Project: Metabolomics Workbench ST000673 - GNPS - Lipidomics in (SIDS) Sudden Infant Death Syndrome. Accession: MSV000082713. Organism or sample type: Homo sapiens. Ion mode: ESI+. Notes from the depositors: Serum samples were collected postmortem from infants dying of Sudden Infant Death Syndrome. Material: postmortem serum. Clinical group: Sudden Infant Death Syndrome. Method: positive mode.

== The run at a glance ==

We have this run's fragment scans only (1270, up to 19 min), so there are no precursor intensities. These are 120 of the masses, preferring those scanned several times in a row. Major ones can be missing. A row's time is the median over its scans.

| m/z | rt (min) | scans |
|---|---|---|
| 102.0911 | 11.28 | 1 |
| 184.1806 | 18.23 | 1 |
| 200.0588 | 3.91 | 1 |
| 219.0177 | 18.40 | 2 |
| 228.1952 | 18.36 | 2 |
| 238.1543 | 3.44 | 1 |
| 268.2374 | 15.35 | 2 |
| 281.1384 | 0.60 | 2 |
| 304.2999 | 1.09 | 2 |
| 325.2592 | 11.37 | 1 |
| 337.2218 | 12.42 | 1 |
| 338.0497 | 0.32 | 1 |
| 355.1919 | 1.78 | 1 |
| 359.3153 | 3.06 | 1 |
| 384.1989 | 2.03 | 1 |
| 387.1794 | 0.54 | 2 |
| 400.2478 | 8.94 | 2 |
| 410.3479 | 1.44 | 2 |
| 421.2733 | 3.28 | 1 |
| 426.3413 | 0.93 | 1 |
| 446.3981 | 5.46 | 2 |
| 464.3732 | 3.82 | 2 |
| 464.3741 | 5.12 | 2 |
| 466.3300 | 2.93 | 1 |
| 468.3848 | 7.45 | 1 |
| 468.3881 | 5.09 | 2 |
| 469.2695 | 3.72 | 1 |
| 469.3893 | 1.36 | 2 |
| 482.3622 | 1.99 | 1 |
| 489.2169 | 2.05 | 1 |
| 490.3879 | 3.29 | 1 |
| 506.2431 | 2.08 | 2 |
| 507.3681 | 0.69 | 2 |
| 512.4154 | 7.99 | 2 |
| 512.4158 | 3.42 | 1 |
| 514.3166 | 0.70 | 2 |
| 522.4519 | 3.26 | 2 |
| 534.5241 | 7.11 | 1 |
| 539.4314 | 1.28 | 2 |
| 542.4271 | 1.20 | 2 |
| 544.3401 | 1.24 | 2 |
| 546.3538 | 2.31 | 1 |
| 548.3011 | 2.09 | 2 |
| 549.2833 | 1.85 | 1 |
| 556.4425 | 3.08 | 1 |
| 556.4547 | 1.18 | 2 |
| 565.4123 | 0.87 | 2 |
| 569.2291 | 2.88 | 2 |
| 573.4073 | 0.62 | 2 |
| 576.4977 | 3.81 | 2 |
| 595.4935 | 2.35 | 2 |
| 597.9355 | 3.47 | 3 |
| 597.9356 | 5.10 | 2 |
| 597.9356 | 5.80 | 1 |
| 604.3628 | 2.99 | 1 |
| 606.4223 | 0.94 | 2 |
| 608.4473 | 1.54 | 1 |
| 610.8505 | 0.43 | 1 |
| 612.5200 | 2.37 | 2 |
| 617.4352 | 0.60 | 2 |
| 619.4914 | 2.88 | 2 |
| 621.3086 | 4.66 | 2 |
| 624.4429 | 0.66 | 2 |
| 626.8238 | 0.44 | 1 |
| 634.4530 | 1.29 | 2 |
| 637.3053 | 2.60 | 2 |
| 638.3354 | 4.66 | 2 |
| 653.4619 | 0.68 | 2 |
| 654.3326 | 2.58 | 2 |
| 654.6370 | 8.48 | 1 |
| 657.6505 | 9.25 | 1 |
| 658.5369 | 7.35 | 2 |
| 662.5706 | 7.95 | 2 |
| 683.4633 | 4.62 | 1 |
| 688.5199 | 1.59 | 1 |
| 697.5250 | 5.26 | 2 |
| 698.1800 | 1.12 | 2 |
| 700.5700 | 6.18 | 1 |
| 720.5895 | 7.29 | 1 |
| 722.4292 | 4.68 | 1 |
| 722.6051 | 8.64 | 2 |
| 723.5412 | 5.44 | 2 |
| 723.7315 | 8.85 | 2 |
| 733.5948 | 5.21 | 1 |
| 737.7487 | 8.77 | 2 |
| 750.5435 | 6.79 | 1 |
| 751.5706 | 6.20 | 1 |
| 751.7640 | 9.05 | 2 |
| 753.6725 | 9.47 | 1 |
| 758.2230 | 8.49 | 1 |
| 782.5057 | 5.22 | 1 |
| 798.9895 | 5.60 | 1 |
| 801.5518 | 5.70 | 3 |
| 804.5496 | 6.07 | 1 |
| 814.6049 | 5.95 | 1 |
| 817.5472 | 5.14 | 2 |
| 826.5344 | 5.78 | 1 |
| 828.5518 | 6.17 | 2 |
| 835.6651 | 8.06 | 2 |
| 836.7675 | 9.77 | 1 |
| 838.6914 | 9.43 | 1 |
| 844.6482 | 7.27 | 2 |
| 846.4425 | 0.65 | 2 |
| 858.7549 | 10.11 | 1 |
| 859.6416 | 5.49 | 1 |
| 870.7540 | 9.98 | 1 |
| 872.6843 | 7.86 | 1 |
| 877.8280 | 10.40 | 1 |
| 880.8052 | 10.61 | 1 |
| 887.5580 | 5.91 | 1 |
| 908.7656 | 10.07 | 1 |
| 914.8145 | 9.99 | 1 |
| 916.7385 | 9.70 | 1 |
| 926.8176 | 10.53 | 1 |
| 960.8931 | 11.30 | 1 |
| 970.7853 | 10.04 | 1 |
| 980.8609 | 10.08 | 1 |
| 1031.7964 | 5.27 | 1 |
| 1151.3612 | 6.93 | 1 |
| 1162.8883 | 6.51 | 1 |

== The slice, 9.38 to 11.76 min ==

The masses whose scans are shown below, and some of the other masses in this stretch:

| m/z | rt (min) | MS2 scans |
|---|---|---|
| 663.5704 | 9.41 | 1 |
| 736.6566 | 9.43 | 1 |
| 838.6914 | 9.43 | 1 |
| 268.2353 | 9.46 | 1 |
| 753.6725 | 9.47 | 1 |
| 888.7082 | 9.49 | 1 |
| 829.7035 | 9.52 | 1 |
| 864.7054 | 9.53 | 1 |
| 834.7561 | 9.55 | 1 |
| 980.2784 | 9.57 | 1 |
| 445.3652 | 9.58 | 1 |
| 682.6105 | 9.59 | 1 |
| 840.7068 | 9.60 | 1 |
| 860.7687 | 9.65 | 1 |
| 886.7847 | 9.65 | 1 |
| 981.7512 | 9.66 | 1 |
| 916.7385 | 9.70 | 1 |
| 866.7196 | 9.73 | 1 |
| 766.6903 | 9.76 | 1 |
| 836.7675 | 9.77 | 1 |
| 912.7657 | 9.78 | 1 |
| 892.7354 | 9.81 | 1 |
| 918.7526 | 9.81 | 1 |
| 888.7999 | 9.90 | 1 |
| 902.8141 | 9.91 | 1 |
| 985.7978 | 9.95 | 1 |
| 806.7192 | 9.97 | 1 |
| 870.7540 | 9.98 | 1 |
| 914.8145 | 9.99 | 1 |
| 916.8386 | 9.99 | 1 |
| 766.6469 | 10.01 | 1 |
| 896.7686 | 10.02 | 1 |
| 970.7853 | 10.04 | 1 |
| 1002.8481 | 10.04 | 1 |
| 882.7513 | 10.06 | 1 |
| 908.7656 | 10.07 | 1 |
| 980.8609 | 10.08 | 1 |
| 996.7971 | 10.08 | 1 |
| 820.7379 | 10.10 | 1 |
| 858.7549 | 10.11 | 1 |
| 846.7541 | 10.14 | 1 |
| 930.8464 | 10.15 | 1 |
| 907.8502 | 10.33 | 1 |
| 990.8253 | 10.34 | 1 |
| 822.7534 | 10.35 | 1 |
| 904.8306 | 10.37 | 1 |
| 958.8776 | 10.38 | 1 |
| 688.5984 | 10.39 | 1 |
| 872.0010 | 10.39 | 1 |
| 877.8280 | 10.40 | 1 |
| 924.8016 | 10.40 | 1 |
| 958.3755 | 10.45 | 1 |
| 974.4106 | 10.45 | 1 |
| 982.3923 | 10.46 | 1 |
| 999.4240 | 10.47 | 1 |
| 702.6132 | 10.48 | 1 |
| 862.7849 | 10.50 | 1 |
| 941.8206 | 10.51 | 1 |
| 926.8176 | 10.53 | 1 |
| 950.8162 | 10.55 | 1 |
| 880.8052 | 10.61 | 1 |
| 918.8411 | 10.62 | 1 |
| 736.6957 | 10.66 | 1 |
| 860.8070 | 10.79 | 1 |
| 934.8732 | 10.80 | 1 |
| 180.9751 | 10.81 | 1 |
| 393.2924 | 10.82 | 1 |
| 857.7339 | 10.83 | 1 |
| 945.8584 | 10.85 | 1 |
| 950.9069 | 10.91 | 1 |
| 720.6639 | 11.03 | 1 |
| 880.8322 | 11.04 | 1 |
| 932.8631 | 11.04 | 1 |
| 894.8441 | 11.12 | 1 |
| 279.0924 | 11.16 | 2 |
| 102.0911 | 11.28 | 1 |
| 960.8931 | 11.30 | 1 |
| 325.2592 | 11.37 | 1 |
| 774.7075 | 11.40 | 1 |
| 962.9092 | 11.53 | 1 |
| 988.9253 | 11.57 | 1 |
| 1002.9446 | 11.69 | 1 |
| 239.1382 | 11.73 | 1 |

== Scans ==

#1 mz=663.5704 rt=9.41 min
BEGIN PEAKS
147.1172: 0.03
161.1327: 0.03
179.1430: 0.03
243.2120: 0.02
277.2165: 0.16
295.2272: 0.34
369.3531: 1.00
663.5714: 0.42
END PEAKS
Ion C45H75O3+, likely [M+H]+ of C45H74O3; structure open. Confidence 1.00. Likely class: Steroids and steroid derivatives.
Peak assignments:
663.5714: precursor
369.3531: C27H45+
295.2272: C18H31O3+
277.2165: C18H29O2+
Chance of each structure for C45H74O3 [M+H]+:
14% CCCCCc1oc(CCCCCCC(=O)OC2CCC3(C)C(=CCC4C3CCC3(C)C(C(C)CCCC(C)C)CCC43)C2)c(C)c1C
86% something else

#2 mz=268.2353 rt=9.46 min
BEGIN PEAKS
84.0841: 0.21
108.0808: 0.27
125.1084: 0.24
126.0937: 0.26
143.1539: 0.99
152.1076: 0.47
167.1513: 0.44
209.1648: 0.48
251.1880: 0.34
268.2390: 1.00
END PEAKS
Fragments with one fitting formula: 143.1539 C8H19N2+. No formula scored well. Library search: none.

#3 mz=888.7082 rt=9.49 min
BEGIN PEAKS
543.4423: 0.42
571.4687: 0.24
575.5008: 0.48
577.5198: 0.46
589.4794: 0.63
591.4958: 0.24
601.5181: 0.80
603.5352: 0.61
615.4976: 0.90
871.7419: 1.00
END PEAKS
The ion is C57H94NO6+. Confidence 0.98. Likely class: Glycerolipids.
Peak assignments:
615.4976: C39H67O5+
603.5352: C39H71O4+
601.5181: C39H69O4+
591.4958: C37H67O5+
577.5198: C37H69O4+
543.4423: C35H59O4+

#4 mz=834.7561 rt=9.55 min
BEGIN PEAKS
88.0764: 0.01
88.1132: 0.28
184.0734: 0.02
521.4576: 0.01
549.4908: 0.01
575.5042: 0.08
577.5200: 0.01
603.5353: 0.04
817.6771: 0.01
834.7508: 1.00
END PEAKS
The ion is C52H100NO6+.

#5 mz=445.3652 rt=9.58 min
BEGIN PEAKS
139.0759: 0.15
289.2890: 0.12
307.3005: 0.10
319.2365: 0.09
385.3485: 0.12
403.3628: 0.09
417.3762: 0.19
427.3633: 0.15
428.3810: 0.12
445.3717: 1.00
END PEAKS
No formula scored well. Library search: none.

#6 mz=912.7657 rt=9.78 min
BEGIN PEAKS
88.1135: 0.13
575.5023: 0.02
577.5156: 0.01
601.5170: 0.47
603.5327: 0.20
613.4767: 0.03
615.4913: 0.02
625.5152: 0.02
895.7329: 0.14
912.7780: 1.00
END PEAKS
Ion formula probably C57H102NO7+.
Peak assignments:
603.5327: C39H71O4+
601.5170: C39H69O4+

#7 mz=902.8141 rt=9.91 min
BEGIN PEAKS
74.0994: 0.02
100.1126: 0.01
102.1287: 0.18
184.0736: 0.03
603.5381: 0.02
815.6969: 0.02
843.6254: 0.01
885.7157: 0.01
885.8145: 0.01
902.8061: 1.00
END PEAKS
Fragments with one fitting formula: 102.1287 C6H16N+, 100.1126 C6H14N+. No formula scored well. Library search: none.

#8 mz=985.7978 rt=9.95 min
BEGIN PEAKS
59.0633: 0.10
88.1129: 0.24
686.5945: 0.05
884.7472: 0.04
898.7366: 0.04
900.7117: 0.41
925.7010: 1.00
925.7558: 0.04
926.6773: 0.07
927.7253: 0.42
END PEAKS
The ion is C63H105N2O6+. Another ion of the same compound would help confirm this.

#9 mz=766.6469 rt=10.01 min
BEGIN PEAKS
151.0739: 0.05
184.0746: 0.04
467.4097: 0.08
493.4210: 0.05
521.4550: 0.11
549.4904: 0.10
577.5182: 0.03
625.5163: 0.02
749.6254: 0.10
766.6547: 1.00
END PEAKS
No formula scored well. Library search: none.

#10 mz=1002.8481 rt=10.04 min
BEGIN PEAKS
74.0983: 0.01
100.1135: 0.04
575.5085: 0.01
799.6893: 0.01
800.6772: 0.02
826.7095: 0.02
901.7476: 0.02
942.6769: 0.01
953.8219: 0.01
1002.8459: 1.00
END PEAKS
Ion formula probably C65H112NO6+.

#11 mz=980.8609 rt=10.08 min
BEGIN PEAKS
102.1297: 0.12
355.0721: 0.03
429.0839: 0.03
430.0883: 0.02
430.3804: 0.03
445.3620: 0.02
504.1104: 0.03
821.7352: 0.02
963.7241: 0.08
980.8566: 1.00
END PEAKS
No formula scored well. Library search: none.

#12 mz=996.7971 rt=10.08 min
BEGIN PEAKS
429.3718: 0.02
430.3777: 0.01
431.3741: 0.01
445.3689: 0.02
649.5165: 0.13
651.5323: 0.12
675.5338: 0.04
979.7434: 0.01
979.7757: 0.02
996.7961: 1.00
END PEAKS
Precursor loses NH3 to 979.7757. No formula scored well. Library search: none.

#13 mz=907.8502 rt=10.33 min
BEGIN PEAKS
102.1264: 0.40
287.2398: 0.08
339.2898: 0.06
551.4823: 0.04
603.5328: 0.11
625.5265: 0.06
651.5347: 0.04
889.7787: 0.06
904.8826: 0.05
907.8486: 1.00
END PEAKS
Ion formula probably C57H112NO6+. What was isolated is the M+1 isotope of that ion.

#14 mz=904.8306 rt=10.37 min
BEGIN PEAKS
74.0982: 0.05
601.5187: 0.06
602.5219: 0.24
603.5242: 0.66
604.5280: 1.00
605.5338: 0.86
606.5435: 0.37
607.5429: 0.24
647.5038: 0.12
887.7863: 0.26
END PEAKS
Ion formula probably C57H110NO6+. This spectrum alone may not be enough to confirm it. Confidence 0.70.
Peak assignments:
606.5435: C38H72NO4+
604.5280: C38H70NO4+
603.5242: C38H69NO4+•

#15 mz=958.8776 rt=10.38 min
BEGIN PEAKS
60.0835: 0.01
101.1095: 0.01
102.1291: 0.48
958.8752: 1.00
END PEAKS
Ion formula probably C61H116NO6+. This scan alone may not settle the call.

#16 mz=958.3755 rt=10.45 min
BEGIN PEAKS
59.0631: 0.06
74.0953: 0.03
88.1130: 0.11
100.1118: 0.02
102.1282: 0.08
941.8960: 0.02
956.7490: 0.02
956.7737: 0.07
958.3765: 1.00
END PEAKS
Fragments with one fitting formula: 102.1282 C6H16N+, 100.1118 C6H14N+, 88.1130 C5H14N+. No formula scored well. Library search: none.

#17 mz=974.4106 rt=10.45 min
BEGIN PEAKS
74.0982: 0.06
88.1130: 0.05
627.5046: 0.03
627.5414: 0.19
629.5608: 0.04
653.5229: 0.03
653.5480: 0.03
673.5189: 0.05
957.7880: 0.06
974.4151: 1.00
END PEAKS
Fragments with one fitting formula: 88.1130 C5H14N+. No formula scored well. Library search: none.

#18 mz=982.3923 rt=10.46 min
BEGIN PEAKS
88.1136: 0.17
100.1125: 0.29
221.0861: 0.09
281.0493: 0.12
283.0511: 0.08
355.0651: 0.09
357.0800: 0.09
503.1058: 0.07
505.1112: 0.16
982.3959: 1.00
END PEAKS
Fragments with one fitting formula: 100.1125 C6H14N+. No formula scored well. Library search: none.

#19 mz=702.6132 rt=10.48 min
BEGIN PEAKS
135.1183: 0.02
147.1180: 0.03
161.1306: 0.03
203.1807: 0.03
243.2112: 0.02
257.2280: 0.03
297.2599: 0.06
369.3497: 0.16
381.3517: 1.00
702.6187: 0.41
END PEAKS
Likely SE 28:2/20:4, CCC=CCC=CCC=CCC=CCCCCCCC(=O)OC1CCC2(C)C(=CCC3C2CCC2(C)C(C(C)C=CC(C)C(C)C)CCC32)C1 or a close isomer (C48H76O2, [M+NH4]+). Confidence 0.73. Likely class: Steroids and steroid derivatives.
Peak assignments:
702.6187: precursor
381.3517: C28H45+

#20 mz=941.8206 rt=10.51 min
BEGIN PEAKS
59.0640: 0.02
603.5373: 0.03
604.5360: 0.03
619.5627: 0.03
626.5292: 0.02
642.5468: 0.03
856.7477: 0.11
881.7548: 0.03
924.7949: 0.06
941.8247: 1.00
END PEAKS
Ion formula probably C59H109N2O6+. Another ion of the same compound would help confirm this.

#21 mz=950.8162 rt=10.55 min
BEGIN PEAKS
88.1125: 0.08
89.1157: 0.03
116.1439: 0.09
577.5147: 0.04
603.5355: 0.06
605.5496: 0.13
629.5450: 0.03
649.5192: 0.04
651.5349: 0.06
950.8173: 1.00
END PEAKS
The ion is C61H108NO6+. Confidence 0.99. Likely class: Glycerolipids.
Peak assignments:
950.8173: precursor
651.5349: C43H71O4+
649.5192: C43H69O4+
605.5496: C39H73O4+
603.5355: C39H71O4+

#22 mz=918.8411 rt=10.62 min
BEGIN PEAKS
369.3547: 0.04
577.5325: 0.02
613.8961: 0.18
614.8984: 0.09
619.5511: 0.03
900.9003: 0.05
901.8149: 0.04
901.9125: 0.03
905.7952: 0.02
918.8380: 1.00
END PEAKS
The ion is C58H110NO6+. What was isolated is the M+2 isotope of that ion.

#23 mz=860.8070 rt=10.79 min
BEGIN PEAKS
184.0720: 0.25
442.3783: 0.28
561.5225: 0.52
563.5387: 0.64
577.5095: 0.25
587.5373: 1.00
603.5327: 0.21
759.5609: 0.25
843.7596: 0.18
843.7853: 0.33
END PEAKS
The ion is C55H106NO5+. Confidence 0.99. Likely class: Glycerolipids.
Peak assignments:
843.7853: C55H103O5+ (NH3 lost)
603.5327: C39H71O4+
587.5373: C39H71O3+
577.5095: C36H67NO4+•
563.5387: C37H71O3+
561.5225: C37H69O3+

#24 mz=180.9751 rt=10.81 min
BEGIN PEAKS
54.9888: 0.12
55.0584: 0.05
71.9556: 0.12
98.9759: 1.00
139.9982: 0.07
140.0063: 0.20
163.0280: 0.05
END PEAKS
Reads as inorganic or metal-containing ion. Confidence 0.80.

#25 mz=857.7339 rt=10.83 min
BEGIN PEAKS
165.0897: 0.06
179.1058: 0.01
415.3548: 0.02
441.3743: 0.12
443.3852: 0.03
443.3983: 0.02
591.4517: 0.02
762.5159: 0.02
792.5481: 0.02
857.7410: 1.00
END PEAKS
Ion formula probably C58H97O4+. This scan alone may not settle the call.

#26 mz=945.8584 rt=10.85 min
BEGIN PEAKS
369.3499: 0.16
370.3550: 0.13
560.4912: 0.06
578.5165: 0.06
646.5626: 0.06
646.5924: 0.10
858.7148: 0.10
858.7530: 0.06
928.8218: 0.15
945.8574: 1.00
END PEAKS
The ion is C59H113N2O6+. Another ion of the same compound would help confirm this. Confidence 0.96.
Peak assignments:
945.8574: precursor
858.7530: C54H100NO6+ (C5H13N lost)
646.5924: C42H78O4+•
646.5626: C40H74N2O4+•
578.5165: C36H68NO4+
560.4912: C32H66NO6+
369.3499: C22H45N2O2+

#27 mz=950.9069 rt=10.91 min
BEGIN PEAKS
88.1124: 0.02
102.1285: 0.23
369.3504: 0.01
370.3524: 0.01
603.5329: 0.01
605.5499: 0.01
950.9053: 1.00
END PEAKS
Fragments with one fitting formula: 102.1285 C6H16N+, 88.1124 C5H14N+. No formula scored well. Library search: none.

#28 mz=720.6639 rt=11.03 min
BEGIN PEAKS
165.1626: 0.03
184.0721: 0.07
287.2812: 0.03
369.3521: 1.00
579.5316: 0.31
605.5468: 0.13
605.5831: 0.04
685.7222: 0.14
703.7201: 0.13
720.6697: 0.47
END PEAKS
cholesteryl ester; CE 22:3; C49H82O2; [M+NH4]+.
Peak assignments:
720.6697: precursor
369.3521: C27H45+

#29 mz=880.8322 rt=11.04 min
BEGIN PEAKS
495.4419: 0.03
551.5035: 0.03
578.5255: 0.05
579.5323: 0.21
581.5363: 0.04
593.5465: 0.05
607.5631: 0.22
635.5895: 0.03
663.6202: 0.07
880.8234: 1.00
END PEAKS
Formula only (level 4): ion C55H110NO6+; adduct uncertain.
Peak assignments:
579.5323: C37H71O4+
551.5035: C35H67O4+
495.4419: C31H59O4+

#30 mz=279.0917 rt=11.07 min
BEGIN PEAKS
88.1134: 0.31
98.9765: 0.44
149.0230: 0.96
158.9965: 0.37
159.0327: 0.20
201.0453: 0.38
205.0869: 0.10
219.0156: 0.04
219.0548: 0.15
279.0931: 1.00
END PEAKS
The ion is C18H16OP+. Some main peaks are unassigned, so the spectrum may be mixed.

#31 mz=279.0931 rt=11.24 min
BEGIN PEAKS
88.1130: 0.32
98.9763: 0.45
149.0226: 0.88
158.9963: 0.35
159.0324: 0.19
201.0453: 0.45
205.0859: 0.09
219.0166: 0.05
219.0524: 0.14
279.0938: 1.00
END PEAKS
The ion is C18H16OP+. Some main peaks are unassigned, so the spectrum may be mixed.

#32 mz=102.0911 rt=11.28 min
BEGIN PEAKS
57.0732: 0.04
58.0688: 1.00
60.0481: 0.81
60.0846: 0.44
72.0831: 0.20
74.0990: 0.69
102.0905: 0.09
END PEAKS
Ion formula probably C5H12NO+.

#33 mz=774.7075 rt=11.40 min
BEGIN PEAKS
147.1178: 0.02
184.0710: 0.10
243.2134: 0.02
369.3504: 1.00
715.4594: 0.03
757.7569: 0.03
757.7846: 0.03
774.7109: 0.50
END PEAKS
A weak lead: CE 26:4, C53H88O2, [M+NH4]+. Confidence 0.63.
Peak assignments:
774.7109: precursor
369.3504: C27H45+

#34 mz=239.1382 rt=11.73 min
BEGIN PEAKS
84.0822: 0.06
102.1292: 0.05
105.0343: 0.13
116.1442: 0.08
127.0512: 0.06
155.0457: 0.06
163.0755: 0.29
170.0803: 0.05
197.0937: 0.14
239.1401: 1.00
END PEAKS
Fragments with one fitting formula: 116.1442 C7H18N+. No formula scored well. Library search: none.

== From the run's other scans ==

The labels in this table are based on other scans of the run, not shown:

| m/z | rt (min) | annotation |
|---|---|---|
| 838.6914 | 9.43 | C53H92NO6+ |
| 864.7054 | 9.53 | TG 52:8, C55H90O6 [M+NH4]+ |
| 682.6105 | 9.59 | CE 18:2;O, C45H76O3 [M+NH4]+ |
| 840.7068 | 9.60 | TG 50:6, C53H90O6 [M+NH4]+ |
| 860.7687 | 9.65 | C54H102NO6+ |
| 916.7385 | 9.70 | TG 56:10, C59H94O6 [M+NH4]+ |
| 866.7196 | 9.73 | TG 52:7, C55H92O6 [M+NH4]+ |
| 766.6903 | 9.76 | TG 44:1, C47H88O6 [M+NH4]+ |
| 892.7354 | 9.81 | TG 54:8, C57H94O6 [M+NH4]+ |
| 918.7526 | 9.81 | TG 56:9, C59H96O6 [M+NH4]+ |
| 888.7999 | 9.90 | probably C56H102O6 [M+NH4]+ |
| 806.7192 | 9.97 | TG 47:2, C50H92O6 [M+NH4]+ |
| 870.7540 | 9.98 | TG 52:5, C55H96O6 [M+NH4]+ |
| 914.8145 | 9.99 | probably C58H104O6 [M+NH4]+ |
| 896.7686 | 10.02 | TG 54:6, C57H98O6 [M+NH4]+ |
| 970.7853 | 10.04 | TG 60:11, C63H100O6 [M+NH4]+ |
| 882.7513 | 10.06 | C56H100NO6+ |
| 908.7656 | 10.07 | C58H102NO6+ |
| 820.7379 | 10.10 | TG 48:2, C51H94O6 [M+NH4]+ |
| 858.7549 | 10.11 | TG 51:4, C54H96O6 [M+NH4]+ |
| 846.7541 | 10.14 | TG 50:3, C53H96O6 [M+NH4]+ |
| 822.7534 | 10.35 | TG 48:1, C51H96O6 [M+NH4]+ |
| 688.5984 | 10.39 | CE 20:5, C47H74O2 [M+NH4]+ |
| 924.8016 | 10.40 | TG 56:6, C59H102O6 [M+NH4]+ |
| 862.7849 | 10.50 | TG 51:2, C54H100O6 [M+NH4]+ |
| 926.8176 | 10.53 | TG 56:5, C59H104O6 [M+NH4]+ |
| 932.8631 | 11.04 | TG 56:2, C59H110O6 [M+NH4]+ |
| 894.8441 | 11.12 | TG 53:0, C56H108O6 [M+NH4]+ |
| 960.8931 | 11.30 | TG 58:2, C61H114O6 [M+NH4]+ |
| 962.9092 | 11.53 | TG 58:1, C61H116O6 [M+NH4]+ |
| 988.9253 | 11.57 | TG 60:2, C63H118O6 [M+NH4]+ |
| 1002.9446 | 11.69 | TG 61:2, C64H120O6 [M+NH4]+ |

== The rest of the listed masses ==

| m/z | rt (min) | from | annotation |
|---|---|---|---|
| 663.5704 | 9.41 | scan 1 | probably C45H74O3 [M+H]+ |
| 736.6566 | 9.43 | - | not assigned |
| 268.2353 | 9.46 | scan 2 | not assigned |
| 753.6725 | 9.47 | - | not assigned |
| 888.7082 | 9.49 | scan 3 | C57H94NO6+ |
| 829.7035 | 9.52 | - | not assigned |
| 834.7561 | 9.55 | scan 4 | probably C52H100NO6+ |
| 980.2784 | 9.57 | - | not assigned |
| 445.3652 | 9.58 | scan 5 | not assigned |
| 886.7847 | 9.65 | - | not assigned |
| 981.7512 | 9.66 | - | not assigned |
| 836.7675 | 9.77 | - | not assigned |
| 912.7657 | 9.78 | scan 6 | tentatively C57H102NO7+ |
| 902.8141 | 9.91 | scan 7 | not assigned |
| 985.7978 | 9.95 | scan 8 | probably C63H105N2O6+ |
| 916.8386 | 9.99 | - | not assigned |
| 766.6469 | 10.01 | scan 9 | not assigned |
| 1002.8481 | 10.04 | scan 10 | tentatively C65H112NO6+ |
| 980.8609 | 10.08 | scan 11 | not assigned |
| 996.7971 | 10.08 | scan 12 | not assigned |
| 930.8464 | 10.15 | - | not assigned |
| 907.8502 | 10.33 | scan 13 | perhaps an isotope peak of C57H112NO6+ |
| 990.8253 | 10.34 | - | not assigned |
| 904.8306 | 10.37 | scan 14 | tentatively C57H110NO6+ |
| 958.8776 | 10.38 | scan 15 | tentatively C61H116NO6+ |
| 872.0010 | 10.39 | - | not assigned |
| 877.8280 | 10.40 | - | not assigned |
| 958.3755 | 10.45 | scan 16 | not assigned |
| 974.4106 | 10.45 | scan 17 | not assigned |
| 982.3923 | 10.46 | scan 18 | not assigned |
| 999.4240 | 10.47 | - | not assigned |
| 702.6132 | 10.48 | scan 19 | likely SE 28:2/20:4 or an isomer, C48H76O2 [M+NH4]+ |
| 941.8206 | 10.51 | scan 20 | tentatively C59H109N2O6+ |
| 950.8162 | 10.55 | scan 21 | C61H108NO6+ |
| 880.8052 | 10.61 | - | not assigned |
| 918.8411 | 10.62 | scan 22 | perhaps an isotope peak of C58H110NO6+ |
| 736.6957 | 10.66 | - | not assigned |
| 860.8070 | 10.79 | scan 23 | C55H106NO5+ |
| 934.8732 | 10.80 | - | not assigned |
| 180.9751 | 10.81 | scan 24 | probably an inorganic or metal-containing ion |
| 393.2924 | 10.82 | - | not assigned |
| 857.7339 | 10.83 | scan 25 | tentatively C58H97O4+ |
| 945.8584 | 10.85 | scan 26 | probably C59H113N2O6+ |
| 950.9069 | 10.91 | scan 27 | not assigned |
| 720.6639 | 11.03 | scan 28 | CE 22:3, C49H82O2 [M+NH4]+ |
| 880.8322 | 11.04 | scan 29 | C55H110NO6+ |
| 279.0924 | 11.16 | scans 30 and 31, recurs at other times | probably C18H16OP+ (the spectrum may be mixed) (perhaps background, or a peak's tail) |
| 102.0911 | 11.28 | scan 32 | tentatively C5H12NO+ |
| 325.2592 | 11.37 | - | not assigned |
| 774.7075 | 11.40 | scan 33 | tentatively CE 26:4, C53H88O2 [M+NH4]+ |
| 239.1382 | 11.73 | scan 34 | not assigned |